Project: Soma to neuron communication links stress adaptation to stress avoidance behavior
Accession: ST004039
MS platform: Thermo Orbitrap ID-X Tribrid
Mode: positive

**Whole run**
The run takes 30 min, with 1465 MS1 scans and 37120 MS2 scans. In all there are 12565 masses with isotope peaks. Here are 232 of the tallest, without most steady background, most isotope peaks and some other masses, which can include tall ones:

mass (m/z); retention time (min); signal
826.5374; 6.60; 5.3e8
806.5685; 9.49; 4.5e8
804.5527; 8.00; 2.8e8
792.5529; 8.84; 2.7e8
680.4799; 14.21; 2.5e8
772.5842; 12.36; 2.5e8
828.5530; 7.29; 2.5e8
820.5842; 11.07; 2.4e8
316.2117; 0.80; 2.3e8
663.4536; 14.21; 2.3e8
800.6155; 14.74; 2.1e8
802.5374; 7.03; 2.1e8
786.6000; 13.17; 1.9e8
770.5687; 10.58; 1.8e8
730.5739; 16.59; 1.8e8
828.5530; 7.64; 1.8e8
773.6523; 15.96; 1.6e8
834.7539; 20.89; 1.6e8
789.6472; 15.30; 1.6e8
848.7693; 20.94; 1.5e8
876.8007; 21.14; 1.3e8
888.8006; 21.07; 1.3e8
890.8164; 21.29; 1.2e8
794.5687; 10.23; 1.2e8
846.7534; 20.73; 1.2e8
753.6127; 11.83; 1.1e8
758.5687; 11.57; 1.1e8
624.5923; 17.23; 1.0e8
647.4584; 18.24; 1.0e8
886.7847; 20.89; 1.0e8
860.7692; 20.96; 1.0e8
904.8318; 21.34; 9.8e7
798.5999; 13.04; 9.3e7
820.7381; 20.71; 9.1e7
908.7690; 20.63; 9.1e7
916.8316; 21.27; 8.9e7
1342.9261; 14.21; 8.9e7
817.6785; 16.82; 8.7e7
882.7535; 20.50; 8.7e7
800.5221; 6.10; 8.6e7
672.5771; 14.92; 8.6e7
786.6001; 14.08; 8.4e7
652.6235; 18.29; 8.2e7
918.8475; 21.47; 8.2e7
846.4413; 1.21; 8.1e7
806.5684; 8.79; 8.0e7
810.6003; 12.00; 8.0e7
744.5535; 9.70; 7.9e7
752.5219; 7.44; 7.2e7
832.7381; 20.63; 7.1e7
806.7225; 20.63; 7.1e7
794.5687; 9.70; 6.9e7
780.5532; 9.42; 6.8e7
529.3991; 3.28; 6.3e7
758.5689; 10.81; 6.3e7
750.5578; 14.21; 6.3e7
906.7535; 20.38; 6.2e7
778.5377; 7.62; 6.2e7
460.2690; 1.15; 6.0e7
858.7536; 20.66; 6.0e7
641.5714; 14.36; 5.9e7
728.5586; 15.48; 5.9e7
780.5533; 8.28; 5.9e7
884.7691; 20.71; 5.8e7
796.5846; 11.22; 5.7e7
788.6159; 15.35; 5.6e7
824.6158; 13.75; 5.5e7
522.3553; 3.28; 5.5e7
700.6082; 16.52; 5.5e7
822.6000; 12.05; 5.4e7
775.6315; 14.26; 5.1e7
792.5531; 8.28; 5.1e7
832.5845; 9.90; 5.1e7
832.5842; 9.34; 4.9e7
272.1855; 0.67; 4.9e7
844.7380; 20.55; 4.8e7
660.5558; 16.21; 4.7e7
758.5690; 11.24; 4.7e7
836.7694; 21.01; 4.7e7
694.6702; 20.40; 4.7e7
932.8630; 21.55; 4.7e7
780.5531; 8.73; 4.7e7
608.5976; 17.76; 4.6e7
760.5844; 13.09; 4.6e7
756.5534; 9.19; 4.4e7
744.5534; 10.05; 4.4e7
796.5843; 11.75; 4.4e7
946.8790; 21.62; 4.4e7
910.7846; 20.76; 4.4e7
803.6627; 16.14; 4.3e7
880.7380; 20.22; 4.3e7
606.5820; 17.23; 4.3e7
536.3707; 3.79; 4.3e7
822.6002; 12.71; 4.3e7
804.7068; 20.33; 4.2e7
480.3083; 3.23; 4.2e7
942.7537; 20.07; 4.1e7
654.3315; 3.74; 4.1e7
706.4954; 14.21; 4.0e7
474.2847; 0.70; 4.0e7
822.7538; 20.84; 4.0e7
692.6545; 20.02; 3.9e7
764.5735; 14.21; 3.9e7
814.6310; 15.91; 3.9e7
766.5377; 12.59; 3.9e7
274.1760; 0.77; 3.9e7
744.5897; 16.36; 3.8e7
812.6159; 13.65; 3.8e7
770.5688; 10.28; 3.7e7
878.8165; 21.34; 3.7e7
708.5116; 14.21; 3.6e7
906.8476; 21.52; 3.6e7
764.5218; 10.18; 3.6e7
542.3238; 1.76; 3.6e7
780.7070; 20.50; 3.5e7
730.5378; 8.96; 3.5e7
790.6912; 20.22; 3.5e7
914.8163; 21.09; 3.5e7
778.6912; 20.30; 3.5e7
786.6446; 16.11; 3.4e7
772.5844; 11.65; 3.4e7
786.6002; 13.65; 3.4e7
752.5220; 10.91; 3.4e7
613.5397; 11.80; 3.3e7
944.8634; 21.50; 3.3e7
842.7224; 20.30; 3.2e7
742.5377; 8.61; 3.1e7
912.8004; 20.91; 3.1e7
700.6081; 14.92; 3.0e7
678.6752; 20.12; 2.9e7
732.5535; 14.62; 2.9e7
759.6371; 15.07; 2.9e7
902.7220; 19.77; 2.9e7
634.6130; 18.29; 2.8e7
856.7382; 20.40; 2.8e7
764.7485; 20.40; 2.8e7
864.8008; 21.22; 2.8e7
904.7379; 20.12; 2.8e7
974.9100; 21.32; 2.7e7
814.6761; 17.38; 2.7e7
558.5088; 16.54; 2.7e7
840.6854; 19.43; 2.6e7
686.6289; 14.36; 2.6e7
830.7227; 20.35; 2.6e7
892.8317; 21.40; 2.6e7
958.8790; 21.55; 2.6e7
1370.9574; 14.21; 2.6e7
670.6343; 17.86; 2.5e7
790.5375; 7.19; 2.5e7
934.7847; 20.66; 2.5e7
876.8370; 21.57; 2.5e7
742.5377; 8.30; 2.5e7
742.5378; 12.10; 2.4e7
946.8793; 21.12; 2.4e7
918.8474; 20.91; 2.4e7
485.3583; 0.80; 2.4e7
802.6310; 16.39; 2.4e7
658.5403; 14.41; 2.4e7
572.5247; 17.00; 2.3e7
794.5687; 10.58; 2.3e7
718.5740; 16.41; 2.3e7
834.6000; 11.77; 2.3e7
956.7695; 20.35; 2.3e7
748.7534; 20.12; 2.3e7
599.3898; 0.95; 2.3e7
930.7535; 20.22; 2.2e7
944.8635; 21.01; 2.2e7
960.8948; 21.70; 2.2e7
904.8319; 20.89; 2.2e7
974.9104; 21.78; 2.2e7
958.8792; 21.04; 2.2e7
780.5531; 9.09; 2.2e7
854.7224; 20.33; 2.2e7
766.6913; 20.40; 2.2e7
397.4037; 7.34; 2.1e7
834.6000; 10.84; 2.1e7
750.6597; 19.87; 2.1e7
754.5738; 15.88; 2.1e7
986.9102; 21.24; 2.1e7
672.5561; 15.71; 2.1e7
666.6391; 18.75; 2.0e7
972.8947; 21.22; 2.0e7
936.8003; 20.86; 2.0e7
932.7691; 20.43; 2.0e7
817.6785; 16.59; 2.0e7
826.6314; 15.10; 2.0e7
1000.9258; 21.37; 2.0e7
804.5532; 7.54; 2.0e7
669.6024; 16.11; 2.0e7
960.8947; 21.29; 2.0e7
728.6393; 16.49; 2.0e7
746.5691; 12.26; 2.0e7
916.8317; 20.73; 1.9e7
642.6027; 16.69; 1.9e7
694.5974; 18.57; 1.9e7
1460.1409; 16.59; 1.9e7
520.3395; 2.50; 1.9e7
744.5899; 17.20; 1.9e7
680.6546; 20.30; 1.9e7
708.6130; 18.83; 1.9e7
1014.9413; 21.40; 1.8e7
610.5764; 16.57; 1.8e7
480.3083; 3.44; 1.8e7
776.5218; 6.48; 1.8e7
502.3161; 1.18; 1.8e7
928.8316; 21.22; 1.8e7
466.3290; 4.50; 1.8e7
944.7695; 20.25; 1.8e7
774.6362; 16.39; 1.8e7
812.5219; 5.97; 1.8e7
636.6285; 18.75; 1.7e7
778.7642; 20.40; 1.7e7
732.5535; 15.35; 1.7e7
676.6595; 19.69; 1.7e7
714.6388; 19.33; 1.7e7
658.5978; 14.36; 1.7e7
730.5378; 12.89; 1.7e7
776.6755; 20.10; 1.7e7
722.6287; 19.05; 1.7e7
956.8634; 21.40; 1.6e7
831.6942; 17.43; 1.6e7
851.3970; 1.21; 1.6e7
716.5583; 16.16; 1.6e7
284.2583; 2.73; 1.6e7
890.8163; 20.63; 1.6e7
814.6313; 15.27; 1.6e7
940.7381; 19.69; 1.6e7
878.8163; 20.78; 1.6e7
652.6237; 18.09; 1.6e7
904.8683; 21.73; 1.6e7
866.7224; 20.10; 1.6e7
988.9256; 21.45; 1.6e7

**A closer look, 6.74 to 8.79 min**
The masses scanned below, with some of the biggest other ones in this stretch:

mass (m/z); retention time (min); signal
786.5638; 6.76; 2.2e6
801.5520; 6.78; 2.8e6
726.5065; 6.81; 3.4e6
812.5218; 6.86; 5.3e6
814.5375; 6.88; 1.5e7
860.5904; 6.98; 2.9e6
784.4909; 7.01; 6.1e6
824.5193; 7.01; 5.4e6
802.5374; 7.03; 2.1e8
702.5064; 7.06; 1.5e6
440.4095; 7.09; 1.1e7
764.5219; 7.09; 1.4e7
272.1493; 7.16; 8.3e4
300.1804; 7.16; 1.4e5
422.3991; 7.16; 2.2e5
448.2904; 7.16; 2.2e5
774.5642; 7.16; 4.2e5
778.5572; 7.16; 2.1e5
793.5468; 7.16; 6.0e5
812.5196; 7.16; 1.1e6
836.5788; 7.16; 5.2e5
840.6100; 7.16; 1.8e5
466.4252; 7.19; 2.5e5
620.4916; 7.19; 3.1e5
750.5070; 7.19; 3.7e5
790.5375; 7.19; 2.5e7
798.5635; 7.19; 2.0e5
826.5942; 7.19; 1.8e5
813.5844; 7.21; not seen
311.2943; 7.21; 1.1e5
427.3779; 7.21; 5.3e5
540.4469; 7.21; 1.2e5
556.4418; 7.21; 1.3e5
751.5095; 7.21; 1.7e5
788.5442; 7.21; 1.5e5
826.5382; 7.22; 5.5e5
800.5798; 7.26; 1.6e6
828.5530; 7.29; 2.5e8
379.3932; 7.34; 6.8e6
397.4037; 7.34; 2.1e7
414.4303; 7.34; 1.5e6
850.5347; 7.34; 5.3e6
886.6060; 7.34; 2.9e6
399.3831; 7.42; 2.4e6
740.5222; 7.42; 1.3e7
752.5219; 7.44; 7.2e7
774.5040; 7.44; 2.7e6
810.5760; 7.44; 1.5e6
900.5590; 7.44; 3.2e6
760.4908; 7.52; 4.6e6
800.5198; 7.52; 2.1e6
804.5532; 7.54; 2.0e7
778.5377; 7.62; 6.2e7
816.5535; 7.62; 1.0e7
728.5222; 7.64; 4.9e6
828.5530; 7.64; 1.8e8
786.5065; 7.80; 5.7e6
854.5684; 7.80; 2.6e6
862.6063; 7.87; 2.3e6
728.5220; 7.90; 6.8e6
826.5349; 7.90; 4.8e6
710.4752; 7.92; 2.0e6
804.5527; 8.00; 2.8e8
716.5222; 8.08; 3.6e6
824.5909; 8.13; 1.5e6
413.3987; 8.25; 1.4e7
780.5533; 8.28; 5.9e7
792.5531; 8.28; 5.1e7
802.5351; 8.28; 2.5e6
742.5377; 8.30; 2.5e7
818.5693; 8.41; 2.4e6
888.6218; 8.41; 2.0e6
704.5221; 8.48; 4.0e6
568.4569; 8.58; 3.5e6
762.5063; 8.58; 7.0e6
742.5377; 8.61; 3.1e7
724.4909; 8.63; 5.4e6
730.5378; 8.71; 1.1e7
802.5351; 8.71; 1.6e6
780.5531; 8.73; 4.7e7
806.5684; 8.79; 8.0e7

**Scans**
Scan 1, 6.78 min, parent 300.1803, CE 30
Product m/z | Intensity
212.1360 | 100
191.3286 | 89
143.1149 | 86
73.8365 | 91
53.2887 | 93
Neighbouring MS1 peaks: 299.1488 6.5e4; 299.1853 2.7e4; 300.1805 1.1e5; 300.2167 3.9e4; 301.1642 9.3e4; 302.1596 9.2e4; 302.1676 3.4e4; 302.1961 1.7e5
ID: Ion formula probably C15H26NO5+. A better scan would help confirm this. Some main peaks are unassigned, so the spectrum may be mixed.

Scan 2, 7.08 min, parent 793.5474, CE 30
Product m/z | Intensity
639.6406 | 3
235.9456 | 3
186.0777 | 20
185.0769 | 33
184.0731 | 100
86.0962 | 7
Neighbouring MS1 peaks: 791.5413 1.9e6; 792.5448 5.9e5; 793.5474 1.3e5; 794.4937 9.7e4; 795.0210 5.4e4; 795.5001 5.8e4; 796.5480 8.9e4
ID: Tentatively the lipid PC 36:7 (C44H74NO8P, [M+NH4]+). A better scan would help confirm this. Estimated probability 0.66.
Peak assignments: 86.0962 C5H12N+ | 184.0731 C5H15NO4P+

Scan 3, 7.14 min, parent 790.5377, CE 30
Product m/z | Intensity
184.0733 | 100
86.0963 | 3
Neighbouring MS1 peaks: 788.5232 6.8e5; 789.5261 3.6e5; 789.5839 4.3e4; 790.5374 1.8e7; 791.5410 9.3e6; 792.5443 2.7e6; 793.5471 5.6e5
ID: Ion formula probably C45H77NO8P+.
Peak assignments: 184.0733 C5H15NO4P+

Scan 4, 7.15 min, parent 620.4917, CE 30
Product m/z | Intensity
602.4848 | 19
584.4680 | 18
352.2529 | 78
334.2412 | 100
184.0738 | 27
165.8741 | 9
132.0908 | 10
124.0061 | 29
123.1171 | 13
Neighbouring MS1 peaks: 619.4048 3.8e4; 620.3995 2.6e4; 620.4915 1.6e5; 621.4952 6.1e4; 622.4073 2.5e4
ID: Likely formula C34H69NO6S ([M+H]+, ion C34H70NO6S+). A better scan would help confirm this. Estimated probability 0.88.
Peak assignments: 123.1171 C9H15+ | 124.0061 C2H6NO3S+ | 334.2412 C17H36NO3S+ | 584.4680 C34H66NO4S+ (loss of 2 H2O)

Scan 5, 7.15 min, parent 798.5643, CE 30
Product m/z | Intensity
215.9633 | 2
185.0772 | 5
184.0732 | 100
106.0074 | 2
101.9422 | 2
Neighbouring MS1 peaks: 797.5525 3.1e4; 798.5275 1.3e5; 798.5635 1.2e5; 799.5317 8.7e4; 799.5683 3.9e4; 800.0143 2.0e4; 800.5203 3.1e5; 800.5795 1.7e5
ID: Likely formula C44H80NO9P ([M+H]+, ion C44H81NO9P+). Estimated probability 0.82. Likely class: Glycerophospholipids. The spectrum may be mixed.
Peak assignments: 184.0732 C5H15NO4P+

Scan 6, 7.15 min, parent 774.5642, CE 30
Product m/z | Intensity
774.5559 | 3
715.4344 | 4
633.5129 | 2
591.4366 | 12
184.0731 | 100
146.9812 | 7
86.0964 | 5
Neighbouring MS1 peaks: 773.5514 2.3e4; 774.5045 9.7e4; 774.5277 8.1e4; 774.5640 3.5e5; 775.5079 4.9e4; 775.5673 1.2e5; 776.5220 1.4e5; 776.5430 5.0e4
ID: Likely formula C42H80NO9P ([M+H]+, ion C42H81NO9P+). Estimated probability 0.91. Likely class: Glycerophospholipids.
Peak assignments: 86.0964 C5H12N+ | 184.0731 C5H15NO4P+ | 591.4366 C32H64O7P+ (loss of C10H17NO2) | 774.5559 C42H81NO9P+ precursor

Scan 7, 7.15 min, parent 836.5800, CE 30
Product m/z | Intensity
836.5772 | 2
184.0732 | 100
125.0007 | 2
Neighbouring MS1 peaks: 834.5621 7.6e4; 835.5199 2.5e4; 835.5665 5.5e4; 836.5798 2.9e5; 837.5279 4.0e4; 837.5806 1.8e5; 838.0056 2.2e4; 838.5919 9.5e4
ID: Ion formula probably C47H83NO9P+.
Peak assignments: 184.0732 C5H15NO4P+ | 836.5772 C47H83NO9P+ precursor

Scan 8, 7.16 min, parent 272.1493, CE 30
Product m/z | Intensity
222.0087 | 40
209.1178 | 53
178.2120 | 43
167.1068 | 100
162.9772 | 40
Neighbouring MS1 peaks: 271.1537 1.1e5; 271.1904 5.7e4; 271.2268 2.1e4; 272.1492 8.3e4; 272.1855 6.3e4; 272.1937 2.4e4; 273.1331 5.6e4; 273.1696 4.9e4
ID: Ion formula probably C13H22NO5+. A better scan would help confirm this. The spectrum may be mixed.

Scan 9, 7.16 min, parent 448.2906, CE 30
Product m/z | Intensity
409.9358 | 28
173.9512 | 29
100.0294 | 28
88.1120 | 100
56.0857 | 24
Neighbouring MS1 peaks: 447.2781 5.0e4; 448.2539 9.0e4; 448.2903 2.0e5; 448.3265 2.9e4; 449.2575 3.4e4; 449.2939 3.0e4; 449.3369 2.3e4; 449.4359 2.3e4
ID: Fragments with one fitting formula: 88.1120 C5H14N+. Formula candidates: C22H42NO8+ 0.09. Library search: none.

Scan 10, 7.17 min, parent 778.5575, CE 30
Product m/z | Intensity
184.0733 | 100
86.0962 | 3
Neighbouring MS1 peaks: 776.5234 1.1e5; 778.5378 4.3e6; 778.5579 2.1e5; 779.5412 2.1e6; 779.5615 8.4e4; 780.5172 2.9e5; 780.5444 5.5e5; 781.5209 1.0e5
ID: Likely formula C41H80NO10P ([M+H]+, ion C41H81NO10P+). Estimated probability 0.82. The spectrum may be mixed.
Peak assignments: 184.0733 C5H15NO4P+

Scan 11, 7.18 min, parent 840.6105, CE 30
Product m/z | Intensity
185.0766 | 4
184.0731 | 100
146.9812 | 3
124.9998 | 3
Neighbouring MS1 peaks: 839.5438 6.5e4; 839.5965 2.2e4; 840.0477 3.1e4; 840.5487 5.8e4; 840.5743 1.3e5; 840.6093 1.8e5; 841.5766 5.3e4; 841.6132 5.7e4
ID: Ion formula probably C47H87NO9P+. Estimated probability 0.50. The spectrum may be mixed.
Peak assignments: 184.0731 C5H15NO4P+

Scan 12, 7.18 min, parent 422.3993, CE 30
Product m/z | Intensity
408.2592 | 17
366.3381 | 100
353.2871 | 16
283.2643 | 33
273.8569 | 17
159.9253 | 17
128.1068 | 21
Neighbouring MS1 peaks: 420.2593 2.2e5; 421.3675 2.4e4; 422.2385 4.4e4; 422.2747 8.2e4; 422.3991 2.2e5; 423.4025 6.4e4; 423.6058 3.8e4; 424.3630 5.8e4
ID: Ion formula probably C27H52NO2+. A better scan would help confirm this.

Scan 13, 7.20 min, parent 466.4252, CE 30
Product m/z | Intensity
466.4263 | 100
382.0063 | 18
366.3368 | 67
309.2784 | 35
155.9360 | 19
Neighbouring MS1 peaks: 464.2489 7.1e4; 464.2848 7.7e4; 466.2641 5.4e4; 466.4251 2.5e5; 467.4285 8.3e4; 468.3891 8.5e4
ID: Ion formula probably C29H56NO3+. Estimated probability 0.89.
Peak assignments: 309.2784 C20H37O2+ (loss of C9H19NO) | 366.3368 C23H44NO2+ (loss of C6H12O) | 466.4263 C29H56NO3+ precursor

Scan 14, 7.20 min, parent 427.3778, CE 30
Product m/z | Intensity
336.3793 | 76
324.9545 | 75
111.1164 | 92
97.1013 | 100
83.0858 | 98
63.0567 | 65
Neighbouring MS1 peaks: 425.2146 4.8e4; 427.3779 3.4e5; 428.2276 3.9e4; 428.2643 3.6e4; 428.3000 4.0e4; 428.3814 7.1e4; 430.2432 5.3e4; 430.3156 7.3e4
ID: Ion formula probably C26H51O4+. Estimated probability 0.79.
Possible structures for C26H50O4 [M+H]+ (probability): 2-acetyloxy-22-methyltricosanoic acid, CC(=O)OC(CCCCCCCCCCCCCCCCCCCC(C)C)C(=O)O 0.05 | CCCCCCCCCCCCCCCC(=O)OC(CCCCCCCC)C(=O)O (in silico) 0.05 | 2-(acetyloxy)tetracosanoic acid, CCCCCCCCCCCCCCCCCCCCCCC(OC(C)=O)C(=O)O 0.04 | methyl (2R)-2-acetyloxytricosanoate, CCCCCCCCCCCCCCCCCCCCCC(OC(C)=O)C(=O)OC 0.04 | Hexacosanedioate, O=C(O)CCCCCCCCCCCCCCCCCCCCCCCCC(=O)O 0.04 | something else 0.78
Peak assignments: 83.0858 C6H11+ | 97.1013 C7H13+ | 111.1164 C8H15+

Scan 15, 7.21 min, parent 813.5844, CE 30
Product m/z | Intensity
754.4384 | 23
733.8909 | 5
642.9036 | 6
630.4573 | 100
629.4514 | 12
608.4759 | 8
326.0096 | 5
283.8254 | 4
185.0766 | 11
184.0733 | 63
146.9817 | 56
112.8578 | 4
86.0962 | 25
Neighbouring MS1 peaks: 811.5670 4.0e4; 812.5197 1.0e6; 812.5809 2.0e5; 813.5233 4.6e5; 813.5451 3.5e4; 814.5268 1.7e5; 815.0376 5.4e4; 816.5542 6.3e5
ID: Ion formula probably C45H83NO9P+. The selected precursor is its M+1 isotope peak.

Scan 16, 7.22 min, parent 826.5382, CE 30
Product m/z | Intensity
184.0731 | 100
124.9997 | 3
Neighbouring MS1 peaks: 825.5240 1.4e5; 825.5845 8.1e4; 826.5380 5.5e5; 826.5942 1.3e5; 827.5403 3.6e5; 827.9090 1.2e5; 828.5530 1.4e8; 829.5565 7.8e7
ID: Lipid PC 40:10 (C48H76NO8P, [M+H]+); chains and positions are not fixed. Estimated probability 0.99.
Peak assignments: 184.0731 C5H15NO4P+

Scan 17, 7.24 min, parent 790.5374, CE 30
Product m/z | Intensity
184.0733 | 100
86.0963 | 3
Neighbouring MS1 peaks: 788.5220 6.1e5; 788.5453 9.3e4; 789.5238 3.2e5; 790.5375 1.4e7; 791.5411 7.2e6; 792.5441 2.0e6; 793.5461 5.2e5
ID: Ion formula probably C45H77NO8P+.
Peak assignments: 184.0733 C5H15NO4P+

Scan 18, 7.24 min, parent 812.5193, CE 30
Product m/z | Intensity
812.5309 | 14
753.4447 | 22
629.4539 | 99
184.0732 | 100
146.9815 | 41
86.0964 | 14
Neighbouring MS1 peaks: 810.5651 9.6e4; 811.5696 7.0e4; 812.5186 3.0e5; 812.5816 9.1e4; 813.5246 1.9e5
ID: Elutes with scan 6, and the two masses fit one molecule, C42H80NO9P, as [M+H]+ there and [M+K]+ here. Without that clue: Ion formula C45H76NNaO8P+; adduct and structure open. Estimated probability 0.98.
Peak assignments: 86.0964 C5H12N+ | 146.9815 C2H5NaO4P+ | 753.4447 C42H67NaO8P+ (loss of C3H9N)

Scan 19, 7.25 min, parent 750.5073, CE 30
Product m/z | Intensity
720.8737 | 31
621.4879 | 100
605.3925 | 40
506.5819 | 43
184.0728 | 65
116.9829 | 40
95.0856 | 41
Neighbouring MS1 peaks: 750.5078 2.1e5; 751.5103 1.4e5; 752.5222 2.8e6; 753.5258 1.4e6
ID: PC 34:6, C42H72NO8P, [M+H]+; phosphatidylcholine by its class-specific fragments.
Peak assignments: 95.0856 C7H11+ | 184.0728 C5H15NO4P+ | 621.4879 C41H65O4+

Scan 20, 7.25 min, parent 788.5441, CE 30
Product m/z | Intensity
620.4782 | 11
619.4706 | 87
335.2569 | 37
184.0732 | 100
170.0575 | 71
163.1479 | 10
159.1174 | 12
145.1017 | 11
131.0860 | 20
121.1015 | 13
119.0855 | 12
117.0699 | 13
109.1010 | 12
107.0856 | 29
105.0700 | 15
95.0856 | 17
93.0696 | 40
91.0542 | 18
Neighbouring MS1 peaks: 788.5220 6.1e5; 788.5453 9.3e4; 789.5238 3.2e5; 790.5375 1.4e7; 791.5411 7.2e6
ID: Fragments with one fitting formula: 163.1479 C12H19+, 119.0855 C9H11+, 117.0699 C9H9+, 109.1010 C8H13+, 107.0856 C8H11+, 105.0700 C8H9+, 95.0856 C7H11+, 93.0696 C7H9+, 91.0542 C7H7+. Formula: undetermined. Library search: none. The spectrum may be mixed.

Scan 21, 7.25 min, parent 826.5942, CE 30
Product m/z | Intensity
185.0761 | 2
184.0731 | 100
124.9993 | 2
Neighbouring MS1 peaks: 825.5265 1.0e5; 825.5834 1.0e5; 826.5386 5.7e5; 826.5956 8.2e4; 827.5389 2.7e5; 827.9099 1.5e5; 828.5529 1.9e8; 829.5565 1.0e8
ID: Ion formula probably C46H85NO9P+. Estimated probability 0.62. The spectrum may be mixed.
Peak assignments: 184.0731 C5H15NO4P+

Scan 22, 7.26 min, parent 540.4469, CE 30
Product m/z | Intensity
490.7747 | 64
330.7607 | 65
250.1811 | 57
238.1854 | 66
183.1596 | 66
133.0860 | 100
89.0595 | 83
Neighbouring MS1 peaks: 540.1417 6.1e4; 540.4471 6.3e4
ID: Ion formula probably C28H62NO8+. Some main peaks are unassigned, so the spectrum may be mixed.

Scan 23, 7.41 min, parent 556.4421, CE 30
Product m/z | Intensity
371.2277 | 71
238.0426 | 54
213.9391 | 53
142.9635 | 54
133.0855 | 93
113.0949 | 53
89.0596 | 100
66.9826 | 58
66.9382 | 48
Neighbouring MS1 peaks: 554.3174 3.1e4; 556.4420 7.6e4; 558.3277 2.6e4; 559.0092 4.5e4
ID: Tentatively Octaethylene glycol monododecyl ether, CCCCCCCCCCCCOCCOCCOCCOCCOCCOCCOCCOCCO or a related isomer (C28H58O9, [M+NH4]+). Estimated probability 0.57.
Peak assignments: 89.0596 C4H9O2+ | 113.0949 C7H13O+ | 133.0855 C6H13O3+ | 371.2277 C16H35O9+ (loss of C12H27N)

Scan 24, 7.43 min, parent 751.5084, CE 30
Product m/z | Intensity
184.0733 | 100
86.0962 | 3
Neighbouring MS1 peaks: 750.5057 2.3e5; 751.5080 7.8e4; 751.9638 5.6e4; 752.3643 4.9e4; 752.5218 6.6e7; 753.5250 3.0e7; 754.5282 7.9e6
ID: Ion formula probably C40H74NNaO8P+. The selected precursor is its M+1 isotope peak. Estimated probability 0.75.

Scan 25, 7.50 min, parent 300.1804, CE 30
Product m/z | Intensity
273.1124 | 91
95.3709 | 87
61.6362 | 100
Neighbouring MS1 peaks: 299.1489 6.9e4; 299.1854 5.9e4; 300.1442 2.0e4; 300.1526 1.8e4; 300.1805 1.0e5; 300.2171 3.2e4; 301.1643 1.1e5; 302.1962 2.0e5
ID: Ion formula probably C15H26NO5+. A better scan would help confirm this. Some main peaks are unassigned, so the spectrum may be mixed.

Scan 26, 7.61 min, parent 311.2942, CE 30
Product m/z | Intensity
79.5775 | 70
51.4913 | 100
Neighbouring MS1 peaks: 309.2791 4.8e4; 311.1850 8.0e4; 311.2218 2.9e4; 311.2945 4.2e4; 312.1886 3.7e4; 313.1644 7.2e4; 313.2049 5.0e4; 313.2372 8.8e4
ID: Ion formula probably C20H39O2+. A better scan would help confirm this. Some main peaks are unassigned, so the spectrum may be mixed. The spectrum may be mixed.

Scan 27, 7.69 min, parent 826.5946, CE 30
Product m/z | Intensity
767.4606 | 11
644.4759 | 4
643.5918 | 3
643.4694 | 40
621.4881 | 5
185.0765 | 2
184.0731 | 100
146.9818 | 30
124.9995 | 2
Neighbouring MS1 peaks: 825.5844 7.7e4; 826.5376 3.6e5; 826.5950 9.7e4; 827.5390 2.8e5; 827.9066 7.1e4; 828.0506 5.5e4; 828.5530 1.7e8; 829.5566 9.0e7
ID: Probably PC 38:4;O, C46H84NO9P, as [M+H]+. Estimated probability 0.76. The spectrum may be mixed.
Peak assignments: 184.0731 C5H15NO4P+ | 643.4694 C36H68O7P+ (loss of C10H17NO2)

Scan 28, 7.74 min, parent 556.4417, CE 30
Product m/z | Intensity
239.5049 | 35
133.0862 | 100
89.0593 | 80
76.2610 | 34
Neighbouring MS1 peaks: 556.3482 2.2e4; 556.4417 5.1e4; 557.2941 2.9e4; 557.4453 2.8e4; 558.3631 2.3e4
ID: Tentatively Octaethylene glycol monododecyl ether, CCCCCCCCCCCCOCCOCCOCCOCCOCCOCCOCCOCCO or a related isomer (C28H58O9, [M+NH4]+). Estimated probability 0.53.
Possible structures for C28H58O9 [M+NH4]+ (probability): Octaethylene glycol monododecyl ether, CCCCCCCCCCCCOCCOCCOCCOCCOCCOCCOCCOCCO 0.45 | something else 0.55
Peak assignments: 89.0593 C4H9O2+ | 133.0862 C6H13O3+

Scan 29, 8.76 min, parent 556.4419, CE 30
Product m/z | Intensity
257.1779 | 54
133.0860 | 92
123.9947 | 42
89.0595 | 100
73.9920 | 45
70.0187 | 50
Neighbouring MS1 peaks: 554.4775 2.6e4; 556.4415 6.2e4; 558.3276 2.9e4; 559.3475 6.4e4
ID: Likely formula C28H58O9 ([M+NH4]+, ion C28H62NO9+). Estimated probability 0.75.
Possible structures for C28H58O9 [M+NH4]+ (probability): Octaethylene glycol monododecyl ether, CCCCCCCCCCCCOCCOCCOCCOCCOCCOCCOCCOCCO 0.49 | CCCCCCCOCCOCCOCCOCCOCCOCCOCCOCCOCCCCC 0.08 | CCCCCCOCCOCCOCCOCCOCCOCCOCCOCCOCCCCCC 0.08 | something else 0.35
Peak assignments: 89.0595 C4H9O2+ | 133.0860 C6H13O3+

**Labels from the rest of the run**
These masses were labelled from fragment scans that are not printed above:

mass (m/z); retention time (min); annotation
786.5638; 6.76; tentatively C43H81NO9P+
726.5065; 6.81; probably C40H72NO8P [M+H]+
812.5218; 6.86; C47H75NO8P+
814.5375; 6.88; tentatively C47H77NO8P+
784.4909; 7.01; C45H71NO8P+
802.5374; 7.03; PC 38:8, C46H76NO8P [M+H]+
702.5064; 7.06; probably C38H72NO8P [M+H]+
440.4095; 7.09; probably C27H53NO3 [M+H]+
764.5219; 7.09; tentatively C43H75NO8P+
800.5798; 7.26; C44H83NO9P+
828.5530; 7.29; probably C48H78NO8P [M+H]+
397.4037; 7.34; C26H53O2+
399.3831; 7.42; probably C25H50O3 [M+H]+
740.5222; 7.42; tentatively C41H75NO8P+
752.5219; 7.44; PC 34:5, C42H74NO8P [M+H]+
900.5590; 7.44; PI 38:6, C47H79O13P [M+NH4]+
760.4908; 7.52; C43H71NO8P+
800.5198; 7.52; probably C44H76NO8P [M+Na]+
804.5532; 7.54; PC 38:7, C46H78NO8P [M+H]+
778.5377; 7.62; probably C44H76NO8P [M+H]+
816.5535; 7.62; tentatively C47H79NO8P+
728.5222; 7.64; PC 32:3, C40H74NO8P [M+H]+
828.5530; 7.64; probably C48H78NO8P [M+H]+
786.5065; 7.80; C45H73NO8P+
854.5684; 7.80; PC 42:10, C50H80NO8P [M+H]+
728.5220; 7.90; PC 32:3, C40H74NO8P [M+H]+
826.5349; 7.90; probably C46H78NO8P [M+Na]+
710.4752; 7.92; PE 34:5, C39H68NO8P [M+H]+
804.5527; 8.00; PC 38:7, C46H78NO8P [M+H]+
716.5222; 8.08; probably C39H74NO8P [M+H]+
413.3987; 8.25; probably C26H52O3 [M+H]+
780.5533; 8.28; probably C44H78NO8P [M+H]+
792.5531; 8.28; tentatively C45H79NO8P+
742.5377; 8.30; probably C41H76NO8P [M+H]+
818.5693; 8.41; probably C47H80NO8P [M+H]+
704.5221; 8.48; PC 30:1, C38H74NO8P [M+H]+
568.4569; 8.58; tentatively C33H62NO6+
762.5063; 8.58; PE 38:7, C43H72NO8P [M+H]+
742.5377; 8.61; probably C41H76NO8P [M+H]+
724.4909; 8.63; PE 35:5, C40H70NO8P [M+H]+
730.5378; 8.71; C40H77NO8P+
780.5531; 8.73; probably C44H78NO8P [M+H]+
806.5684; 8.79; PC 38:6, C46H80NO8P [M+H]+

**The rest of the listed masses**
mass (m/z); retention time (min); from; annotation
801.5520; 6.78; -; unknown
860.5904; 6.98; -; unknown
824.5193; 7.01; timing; probably [M+Na]+ of the molecule that gives 802.5374 (PC 38:8)
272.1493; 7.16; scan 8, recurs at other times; tentatively C13H22NO5+ (the spectrum may be mixed) (perhaps background, or a peak's tail)
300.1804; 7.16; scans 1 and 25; tentatively C15H26NO5+ (the spectrum may be mixed)
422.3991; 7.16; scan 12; tentatively C27H52NO2+
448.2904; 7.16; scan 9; unknown
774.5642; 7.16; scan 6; probably C42H80NO9P [M+H]+
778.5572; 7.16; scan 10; probably C41H80NO10P [M+H]+ (the spectrum may be mixed)
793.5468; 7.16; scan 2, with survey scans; probably an isotope peak of 790.5375, and not the ion that its scan alone suggests
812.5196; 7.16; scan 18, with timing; C45H76NNaO8P+, though it may just be [M+K]+ of the molecule that gives 774.5642 (C42H80NO9P)
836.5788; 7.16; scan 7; tentatively C47H83NO9P+
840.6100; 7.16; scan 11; tentatively C47H87NO9P+ (the spectrum may be mixed)
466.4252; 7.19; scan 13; tentatively C29H56NO3+
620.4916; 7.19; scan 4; probably C34H69NO6S [M+H]+
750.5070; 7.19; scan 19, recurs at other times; PC 34:6, C42H72NO8P [M+H]+ (perhaps background, or a peak's tail)
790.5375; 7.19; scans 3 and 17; tentatively C45H77NO8P+
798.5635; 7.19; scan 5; probably C44H80NO9P [M+H]+ (the spectrum may be mixed)
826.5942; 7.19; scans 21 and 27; likely PC 38:4;O, C46H84NO9P [M+H]+ (the spectrum may be mixed)
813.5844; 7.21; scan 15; perhaps an isotope peak of C45H83NO9P+ (not in the survey scan, so doubtful)
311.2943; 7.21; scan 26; tentatively C20H39O2+ (the spectrum may be mixed)
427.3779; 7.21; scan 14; tentatively C26H51O4+
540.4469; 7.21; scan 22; tentatively C28H62NO8+ (the spectrum may be mixed)
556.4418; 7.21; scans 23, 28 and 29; tentatively Octaethylene glycol monododecyl ether or an isomer, C28H58O9 [M+NH4]+, usually a lab contaminant
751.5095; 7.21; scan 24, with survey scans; probably an isotope peak of 750.5070
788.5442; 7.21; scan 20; unknown
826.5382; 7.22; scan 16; PC 40:10, C48H76NO8P [M+H]+
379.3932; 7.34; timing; probably [M+H-H2O]+ of the molecule that gives 397.4037 (C26H52O2)
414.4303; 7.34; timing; probably [M+NH4]+ of the molecule that gives 397.4037 (C26H52O2)
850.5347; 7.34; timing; probably [M+Na]+ of the molecule that gives 828.5530 (C48H78NO8P)
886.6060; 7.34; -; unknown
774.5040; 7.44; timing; probably [M+Na]+ of the molecule that gives 752.5219 (PC 34:5)
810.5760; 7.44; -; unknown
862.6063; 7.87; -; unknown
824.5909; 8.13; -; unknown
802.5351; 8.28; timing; probably [M+Na]+ of the molecule that gives 780.5533 (C44H78NO8P)
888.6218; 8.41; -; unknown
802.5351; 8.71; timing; probably [M+Na]+ of the molecule that gives 780.5531 (C44H78NO8P)

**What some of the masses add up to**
- At 7.03 min, 2 masses probably come from one molecule, PC 38:8 (C46H76NO8P): 802.5374 [M+H]+ and 824.5193 [M+Na]+.
- At 7.29 min, 2 masses probably come from one molecule, C48H78NO8P: 828.5530 [M+H]+ and 850.5347 [M+Na]+.
- At 7.34 min, 3 masses probably come from one molecule, C26H52O2: 397.4037 [M+H]+, 414.4303 [M+NH4]+ and 379.3932 [M+H-H2O]+.
- At 7.44 min, 2 masses probably come from one molecule, PC 34:5 (C42H74NO8P): 752.5219 [M+H]+ and 774.5040 [M+Na]+.
- At 8.28 min, 2 masses probably come from one molecule, C44H78NO8P: 780.5533 [M+H]+ and 802.5351 [M+Na]+.
- At 8.73 min, 2 masses probably come from one molecule, C44H78NO8P: 780.5531 [M+H]+ and 802.5351 [M+Na]+.